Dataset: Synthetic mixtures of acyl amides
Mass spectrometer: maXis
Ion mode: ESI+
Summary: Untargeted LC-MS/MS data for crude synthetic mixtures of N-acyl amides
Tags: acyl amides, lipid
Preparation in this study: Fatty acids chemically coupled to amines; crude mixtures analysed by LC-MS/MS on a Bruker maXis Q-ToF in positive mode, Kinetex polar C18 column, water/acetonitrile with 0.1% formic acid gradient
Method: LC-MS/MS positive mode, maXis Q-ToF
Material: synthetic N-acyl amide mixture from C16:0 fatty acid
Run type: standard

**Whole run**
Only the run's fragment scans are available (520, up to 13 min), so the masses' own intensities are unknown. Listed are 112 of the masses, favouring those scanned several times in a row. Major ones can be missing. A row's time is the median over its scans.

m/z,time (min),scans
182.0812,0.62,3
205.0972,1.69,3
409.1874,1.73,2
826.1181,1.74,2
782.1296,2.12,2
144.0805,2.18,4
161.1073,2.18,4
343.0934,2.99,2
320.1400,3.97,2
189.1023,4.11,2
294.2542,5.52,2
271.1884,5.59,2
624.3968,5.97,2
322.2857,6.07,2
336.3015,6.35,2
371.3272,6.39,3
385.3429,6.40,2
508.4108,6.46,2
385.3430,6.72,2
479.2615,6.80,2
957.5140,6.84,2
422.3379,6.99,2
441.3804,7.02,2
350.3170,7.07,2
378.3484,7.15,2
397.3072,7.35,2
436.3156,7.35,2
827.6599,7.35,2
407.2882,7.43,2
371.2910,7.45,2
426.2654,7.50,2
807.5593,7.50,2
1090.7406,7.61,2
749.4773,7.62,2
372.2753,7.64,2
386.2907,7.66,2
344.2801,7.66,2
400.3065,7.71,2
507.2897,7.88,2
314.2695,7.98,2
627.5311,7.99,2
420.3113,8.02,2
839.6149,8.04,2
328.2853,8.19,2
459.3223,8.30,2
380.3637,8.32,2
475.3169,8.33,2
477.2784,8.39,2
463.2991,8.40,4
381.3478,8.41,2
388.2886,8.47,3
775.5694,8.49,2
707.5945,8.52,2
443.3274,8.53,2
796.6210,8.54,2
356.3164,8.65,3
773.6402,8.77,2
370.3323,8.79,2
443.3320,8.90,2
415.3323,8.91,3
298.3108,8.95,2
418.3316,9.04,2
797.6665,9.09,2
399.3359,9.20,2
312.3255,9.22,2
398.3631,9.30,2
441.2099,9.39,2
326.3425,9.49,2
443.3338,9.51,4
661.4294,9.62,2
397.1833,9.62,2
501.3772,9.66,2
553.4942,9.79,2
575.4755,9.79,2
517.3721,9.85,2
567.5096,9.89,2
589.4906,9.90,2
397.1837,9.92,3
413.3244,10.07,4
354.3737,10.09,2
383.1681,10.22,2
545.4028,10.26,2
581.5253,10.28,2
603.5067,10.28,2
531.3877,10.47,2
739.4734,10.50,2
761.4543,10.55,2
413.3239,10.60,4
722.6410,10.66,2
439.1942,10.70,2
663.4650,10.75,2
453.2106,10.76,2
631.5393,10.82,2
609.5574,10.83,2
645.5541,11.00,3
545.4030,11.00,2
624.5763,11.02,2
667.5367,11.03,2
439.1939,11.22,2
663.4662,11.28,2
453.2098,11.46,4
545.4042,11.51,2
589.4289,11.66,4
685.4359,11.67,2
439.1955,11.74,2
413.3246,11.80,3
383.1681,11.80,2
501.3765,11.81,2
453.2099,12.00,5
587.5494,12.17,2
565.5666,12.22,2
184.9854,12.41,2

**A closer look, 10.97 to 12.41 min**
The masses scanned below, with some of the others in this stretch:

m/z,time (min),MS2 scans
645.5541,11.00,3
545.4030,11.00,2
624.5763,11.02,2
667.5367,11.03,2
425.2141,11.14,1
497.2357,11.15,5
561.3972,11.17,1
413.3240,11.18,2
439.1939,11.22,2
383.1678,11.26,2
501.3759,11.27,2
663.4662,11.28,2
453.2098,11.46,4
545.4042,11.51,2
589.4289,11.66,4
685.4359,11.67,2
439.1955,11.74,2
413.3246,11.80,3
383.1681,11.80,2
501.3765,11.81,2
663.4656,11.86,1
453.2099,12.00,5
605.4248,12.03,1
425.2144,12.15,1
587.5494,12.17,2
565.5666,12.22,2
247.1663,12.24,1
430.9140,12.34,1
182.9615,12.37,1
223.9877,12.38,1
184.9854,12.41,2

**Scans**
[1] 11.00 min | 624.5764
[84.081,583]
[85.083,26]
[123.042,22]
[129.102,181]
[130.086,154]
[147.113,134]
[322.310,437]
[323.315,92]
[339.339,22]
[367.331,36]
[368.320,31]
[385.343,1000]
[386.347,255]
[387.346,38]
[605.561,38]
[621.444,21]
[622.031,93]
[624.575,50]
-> Small ions: 147.113 C6H15N2O2+, 130.086 C6H12NO2+, 129.102 C6H13N2O+, 84.081 C5H10N+. No confident formula. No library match.

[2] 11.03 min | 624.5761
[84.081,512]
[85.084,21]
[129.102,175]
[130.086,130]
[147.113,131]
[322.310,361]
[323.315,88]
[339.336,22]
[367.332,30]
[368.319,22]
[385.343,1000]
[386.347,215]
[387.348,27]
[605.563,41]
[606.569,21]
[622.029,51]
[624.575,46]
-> Small ions: 147.113 C6H15N2O2+, 130.086 C6H12NO2+, 129.102 C6H13N2O+, 84.081 C5H10N+. No confident formula. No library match.

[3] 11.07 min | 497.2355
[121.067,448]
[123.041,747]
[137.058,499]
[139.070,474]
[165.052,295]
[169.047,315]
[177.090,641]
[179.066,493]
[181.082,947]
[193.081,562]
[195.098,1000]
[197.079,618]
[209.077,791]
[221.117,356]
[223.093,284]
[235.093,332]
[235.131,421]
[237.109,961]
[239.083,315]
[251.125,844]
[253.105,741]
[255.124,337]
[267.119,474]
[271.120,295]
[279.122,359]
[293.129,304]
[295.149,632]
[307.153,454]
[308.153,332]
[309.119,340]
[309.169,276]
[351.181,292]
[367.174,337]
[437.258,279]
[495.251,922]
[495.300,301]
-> Tentative composition C23H38NaO10+. This scan alone may not settle the call.

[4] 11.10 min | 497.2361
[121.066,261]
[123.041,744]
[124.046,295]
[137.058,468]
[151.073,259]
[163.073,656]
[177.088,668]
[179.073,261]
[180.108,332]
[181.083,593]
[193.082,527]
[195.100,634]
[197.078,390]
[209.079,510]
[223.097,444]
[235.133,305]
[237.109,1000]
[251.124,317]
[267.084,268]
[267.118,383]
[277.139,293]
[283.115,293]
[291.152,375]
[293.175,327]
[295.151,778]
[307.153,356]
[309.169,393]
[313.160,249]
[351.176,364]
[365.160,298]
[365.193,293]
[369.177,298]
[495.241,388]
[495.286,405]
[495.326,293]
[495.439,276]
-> Likely formula C23H38O10 ([M+Na]+, ion C23H38NaO10+). This scan alone may not settle the call.
Peak assignments: 123.041 = C5H8NaO2+ | 137.058 = C6H10NaO2+ | 151.073 = C7H12NaO2+ | 163.073 = C8H12NaO2+ | 177.088 = C9H14NaO2+ | 181.083 = C8H14NaO3+ | 193.082 = C9H14NaO3+ | 195.100 = C11H15O3+ | 197.078 = C8H14NaO4+ | 209.079 = C11H13O4+ | 223.097 = C12H15O4+ | 237.109 = C11H18NaO4+ | 251.124 = C12H20NaO4+ | 267.084 = C11H16NaO6+ | 283.115 = C12H20NaO6+ | 293.175 = C17H25O4+ | 295.151 = C14H24NaO5+ | 307.153 = C17H23O5+ | 309.169 = C17H25O5+ | 313.160 = C14H26NaO6+ | 351.176 = C17H28NaO6+ | 365.193 = C18H30NaO6+

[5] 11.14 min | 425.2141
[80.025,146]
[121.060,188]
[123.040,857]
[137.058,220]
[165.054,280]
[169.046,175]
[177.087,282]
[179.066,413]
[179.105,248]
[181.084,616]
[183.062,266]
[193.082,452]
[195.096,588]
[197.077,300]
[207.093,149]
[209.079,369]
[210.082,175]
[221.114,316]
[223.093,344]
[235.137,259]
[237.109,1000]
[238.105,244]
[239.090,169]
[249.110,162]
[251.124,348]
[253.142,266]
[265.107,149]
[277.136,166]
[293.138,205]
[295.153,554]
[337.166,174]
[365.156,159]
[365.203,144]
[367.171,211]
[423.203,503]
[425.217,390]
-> Likely formula C20H34O8 ([M+Na]+, ion C20H34NaO8+).
Peak assignments: 80.025 = C5H4O+• | 165.054 = C9H9O3+ | 169.046 = C6H10NaO4+ | 179.105 = C11H15O2+ | 181.084 = C8H14NaO3+ | 183.062 = C7H12NaO4+ | 193.082 = C9H14NaO3+ | 197.077 = C8H14NaO4+ | 209.079 = C9H14NaO4+ | 221.114 = C11H18NaO3+ | 223.093 = C10H16NaO4+ | 237.109 = C11H18NaO4+ | 249.110 = C12H18NaO4+ | 251.124 = C12H20NaO4+ | 295.153 = C16H23O5+ | 365.156 = C17H26NaO7+ loss of C3H8O | 367.171 = C17H28NaO7+ loss of C3H6O | 425.217 = C20H34NaO8+ (precursor)

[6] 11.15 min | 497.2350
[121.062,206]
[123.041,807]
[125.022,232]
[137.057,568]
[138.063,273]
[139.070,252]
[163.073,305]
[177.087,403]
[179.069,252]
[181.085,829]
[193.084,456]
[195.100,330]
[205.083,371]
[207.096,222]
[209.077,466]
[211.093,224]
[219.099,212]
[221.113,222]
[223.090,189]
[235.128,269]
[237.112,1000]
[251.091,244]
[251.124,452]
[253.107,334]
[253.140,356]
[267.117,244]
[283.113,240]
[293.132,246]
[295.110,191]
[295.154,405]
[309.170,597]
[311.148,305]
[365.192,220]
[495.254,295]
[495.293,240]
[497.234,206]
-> Tentative composition C23H38NaO10+. This scan alone may not settle the call.
Peak assignments: 121.062 = C6H10NaO+ | 123.041 = C5H8NaO2+ | 137.057 = C6H10NaO2+ | 163.073 = C8H12NaO2+ | 179.069 = C10H11O3+ | 181.085 = C10H13O3+ | 195.100 = C11H15O3+ | 205.083 = C10H14NaO3+ | 209.077 = C9H14NaO4+ | 211.093 = C9H16NaO4+ | 219.099 = C11H16NaO3+ | 237.112 = C13H17O4+ | 251.091 = C13H15O5+ | 251.124 = C12H20NaO4+ | 253.107 = C13H17O5+ | 253.140 = C12H22NaO4+ | 267.117 = C21H15+ | 295.154 = C16H23O5+ | 309.170 = C17H25O5+ | 311.148 = C16H23O6+ | 365.192 = C18H30NaO6+ | 497.234 = C23H38NaO10+ (precursor)

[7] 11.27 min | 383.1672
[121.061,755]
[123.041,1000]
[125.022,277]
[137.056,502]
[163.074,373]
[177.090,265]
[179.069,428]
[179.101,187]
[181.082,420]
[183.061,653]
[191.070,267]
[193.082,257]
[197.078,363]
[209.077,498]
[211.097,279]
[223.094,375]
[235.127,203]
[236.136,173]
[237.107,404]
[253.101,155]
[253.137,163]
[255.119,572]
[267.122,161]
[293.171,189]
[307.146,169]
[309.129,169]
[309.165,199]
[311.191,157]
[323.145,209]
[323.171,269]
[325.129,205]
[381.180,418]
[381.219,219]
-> Tentative composition C17H28NaO8+. This scan alone may not settle the call.

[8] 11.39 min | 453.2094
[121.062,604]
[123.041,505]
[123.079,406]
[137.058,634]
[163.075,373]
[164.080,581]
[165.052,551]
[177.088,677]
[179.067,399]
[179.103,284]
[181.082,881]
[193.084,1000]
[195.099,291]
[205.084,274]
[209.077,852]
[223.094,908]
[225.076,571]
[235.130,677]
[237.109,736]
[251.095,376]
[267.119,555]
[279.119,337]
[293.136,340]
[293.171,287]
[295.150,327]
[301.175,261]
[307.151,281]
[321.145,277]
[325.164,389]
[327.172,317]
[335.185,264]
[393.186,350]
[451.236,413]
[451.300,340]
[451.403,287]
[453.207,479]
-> Tentative composition C21H34NaO9+.
Peak assignments: 121.062 = C6H10NaO+ | 123.041 = C5H8NaO2+ | 123.079 = C6H12NaO+ | 163.075 = C10H11O2+ | 165.052 = C7H10NaO3+ | 177.088 = C9H14NaO2+ | 179.067 = C8H12NaO3+ | 179.103 = C9H16NaO2+ | 181.082 = C8H14NaO3+ | 195.099 = C9H16NaO3+ | 209.077 = C9H14NaO4+ | 223.094 = C10H16NaO4+ | 225.076 = C11H13O5+ | 235.130 = C12H20NaO3+ | 237.109 = C11H18NaO4+ | 267.119 = C12H20NaO5+ | 279.119 = C13H20NaO5+ | 293.136 = C14H22NaO5+ | 293.171 = C15H26NaO4+ | 295.150 = C14H24NaO5+ | 307.151 = C15H24NaO5+ | 325.164 = C17H25O6+ | 335.185 = C19H27O5+ | 453.207 = C21H34NaO9+ (precursor)

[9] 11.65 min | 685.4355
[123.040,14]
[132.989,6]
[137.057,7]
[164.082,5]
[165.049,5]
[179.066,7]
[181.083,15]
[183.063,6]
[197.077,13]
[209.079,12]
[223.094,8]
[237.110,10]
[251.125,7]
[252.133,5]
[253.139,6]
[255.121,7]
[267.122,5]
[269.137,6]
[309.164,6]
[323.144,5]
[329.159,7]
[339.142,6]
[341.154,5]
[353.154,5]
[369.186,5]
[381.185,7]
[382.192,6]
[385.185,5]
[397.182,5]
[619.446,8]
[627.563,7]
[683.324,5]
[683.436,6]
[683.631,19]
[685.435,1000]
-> Ion formula C42H63NaO4P+; adduct and structure open. This ion alone may not settle the call.

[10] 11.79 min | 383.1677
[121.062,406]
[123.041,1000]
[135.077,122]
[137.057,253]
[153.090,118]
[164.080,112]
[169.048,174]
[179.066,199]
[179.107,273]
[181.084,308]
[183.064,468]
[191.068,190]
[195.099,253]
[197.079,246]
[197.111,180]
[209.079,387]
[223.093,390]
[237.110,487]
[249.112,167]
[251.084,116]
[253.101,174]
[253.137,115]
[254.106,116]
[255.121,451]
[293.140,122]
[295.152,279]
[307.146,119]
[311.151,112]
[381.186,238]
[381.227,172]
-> Likely formula C17H28O8 ([M+Na]+, ion C17H28NaO8+).
Peak assignments: 121.062 = C6H10NaO+ | 123.041 = C5H8NaO2+ | 137.057 = C6H10NaO2+ | 153.090 = C9H13O2+ | 179.107 = C11H15O2+ | 183.064 = C9H11O4+ | 195.099 = C9H16NaO3+ | 209.079 = C9H14NaO4+ | 223.093 = C10H16NaO4+ | 237.110 = C11H18NaO4+ | 249.112 = C14H17O4+ | 255.121 = C13H19O5+ | 295.152 = C14H24NaO5+ loss of C3H4O3

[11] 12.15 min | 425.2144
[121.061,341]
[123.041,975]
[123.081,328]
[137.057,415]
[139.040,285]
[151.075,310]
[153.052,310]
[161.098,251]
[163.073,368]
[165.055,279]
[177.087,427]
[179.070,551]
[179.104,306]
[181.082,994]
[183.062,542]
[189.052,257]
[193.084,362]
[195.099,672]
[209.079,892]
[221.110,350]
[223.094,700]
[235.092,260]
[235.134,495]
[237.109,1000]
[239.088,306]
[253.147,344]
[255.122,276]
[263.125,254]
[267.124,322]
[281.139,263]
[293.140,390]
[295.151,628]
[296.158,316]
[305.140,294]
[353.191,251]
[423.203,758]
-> Small ions: 151.075 C9H11O2+. No confident formula. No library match.

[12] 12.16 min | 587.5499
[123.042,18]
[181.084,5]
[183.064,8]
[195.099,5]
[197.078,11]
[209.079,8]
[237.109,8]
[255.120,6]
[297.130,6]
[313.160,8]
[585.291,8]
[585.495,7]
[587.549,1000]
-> Ion formula C36H72N2NaO2+; adduct and structure open. This ion alone may not settle the call.

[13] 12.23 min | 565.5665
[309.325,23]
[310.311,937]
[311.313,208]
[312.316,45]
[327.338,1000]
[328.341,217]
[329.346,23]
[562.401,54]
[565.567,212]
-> [M+H]+ of C36H72N2O2; a weak lead is N-[4-(hexadecanoylamino)butyl]hexadecanamide, CCCCCCCCCCCCCCCC(=O)NCCCCNC(=O)CCCCCCCCCCCCCCC or something close to it. Likely class: Fatty Acyls.
Peak assignments: 310.311 = C20H40NO+ | 327.338 = C20H43N2O+ | 565.567 = C36H73N2O2+ (precursor)

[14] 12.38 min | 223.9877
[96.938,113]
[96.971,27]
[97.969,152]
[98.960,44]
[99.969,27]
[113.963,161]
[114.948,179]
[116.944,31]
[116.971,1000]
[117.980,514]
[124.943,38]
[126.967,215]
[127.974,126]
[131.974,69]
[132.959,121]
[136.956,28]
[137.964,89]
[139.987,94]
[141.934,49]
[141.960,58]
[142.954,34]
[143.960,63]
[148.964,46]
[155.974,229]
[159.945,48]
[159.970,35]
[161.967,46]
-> Reads as inorganic or metal-containing ion.

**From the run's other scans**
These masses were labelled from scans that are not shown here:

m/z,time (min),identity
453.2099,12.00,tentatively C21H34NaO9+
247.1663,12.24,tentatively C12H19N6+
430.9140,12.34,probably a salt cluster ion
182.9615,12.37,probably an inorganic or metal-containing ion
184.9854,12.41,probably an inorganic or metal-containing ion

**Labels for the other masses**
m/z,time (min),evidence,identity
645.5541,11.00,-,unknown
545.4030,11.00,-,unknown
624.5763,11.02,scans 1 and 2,unknown
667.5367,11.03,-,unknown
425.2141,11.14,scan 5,probably C20H34O8 [M+Na]+
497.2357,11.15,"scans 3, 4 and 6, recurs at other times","probably C23H38O10 [M+Na]+ (perhaps background, or a peak's tail)"
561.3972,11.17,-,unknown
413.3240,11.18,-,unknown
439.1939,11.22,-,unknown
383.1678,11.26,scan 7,tentatively C17H28NaO8+
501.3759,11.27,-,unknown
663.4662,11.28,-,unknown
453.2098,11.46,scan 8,tentatively C21H34NaO9+
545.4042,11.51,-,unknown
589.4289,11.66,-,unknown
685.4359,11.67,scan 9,probably C42H63NaO4P+
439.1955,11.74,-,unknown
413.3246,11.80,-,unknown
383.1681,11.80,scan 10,probably C17H28O8 [M+Na]+
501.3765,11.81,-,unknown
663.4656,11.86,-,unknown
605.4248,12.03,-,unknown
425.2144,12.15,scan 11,unknown
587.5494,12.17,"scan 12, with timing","probably [M+Na]+ of the molecule that gives 565.5666 (tentatively N-[4-(hexadecanoylamino)butyl]hexadecanamide or an isomer), usually a lab contaminant"
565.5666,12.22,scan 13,"tentatively N-[4-(hexadecanoylamino)butyl]hexadecanamide or an isomer, C36H72N2O2 [M+H]+, usually a lab contaminant"
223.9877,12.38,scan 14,probably an inorganic or metal-containing ion

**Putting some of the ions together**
- At 12.22 min, 2 masses probably come from one molecule, tentatively N-[4-(hexadecanoylamino)butyl]hexadecanamide or an isomer (C36H72N2O2), usually a lab contaminant: 565.5666 [M+H]+ and 587.5494 [M+Na]+.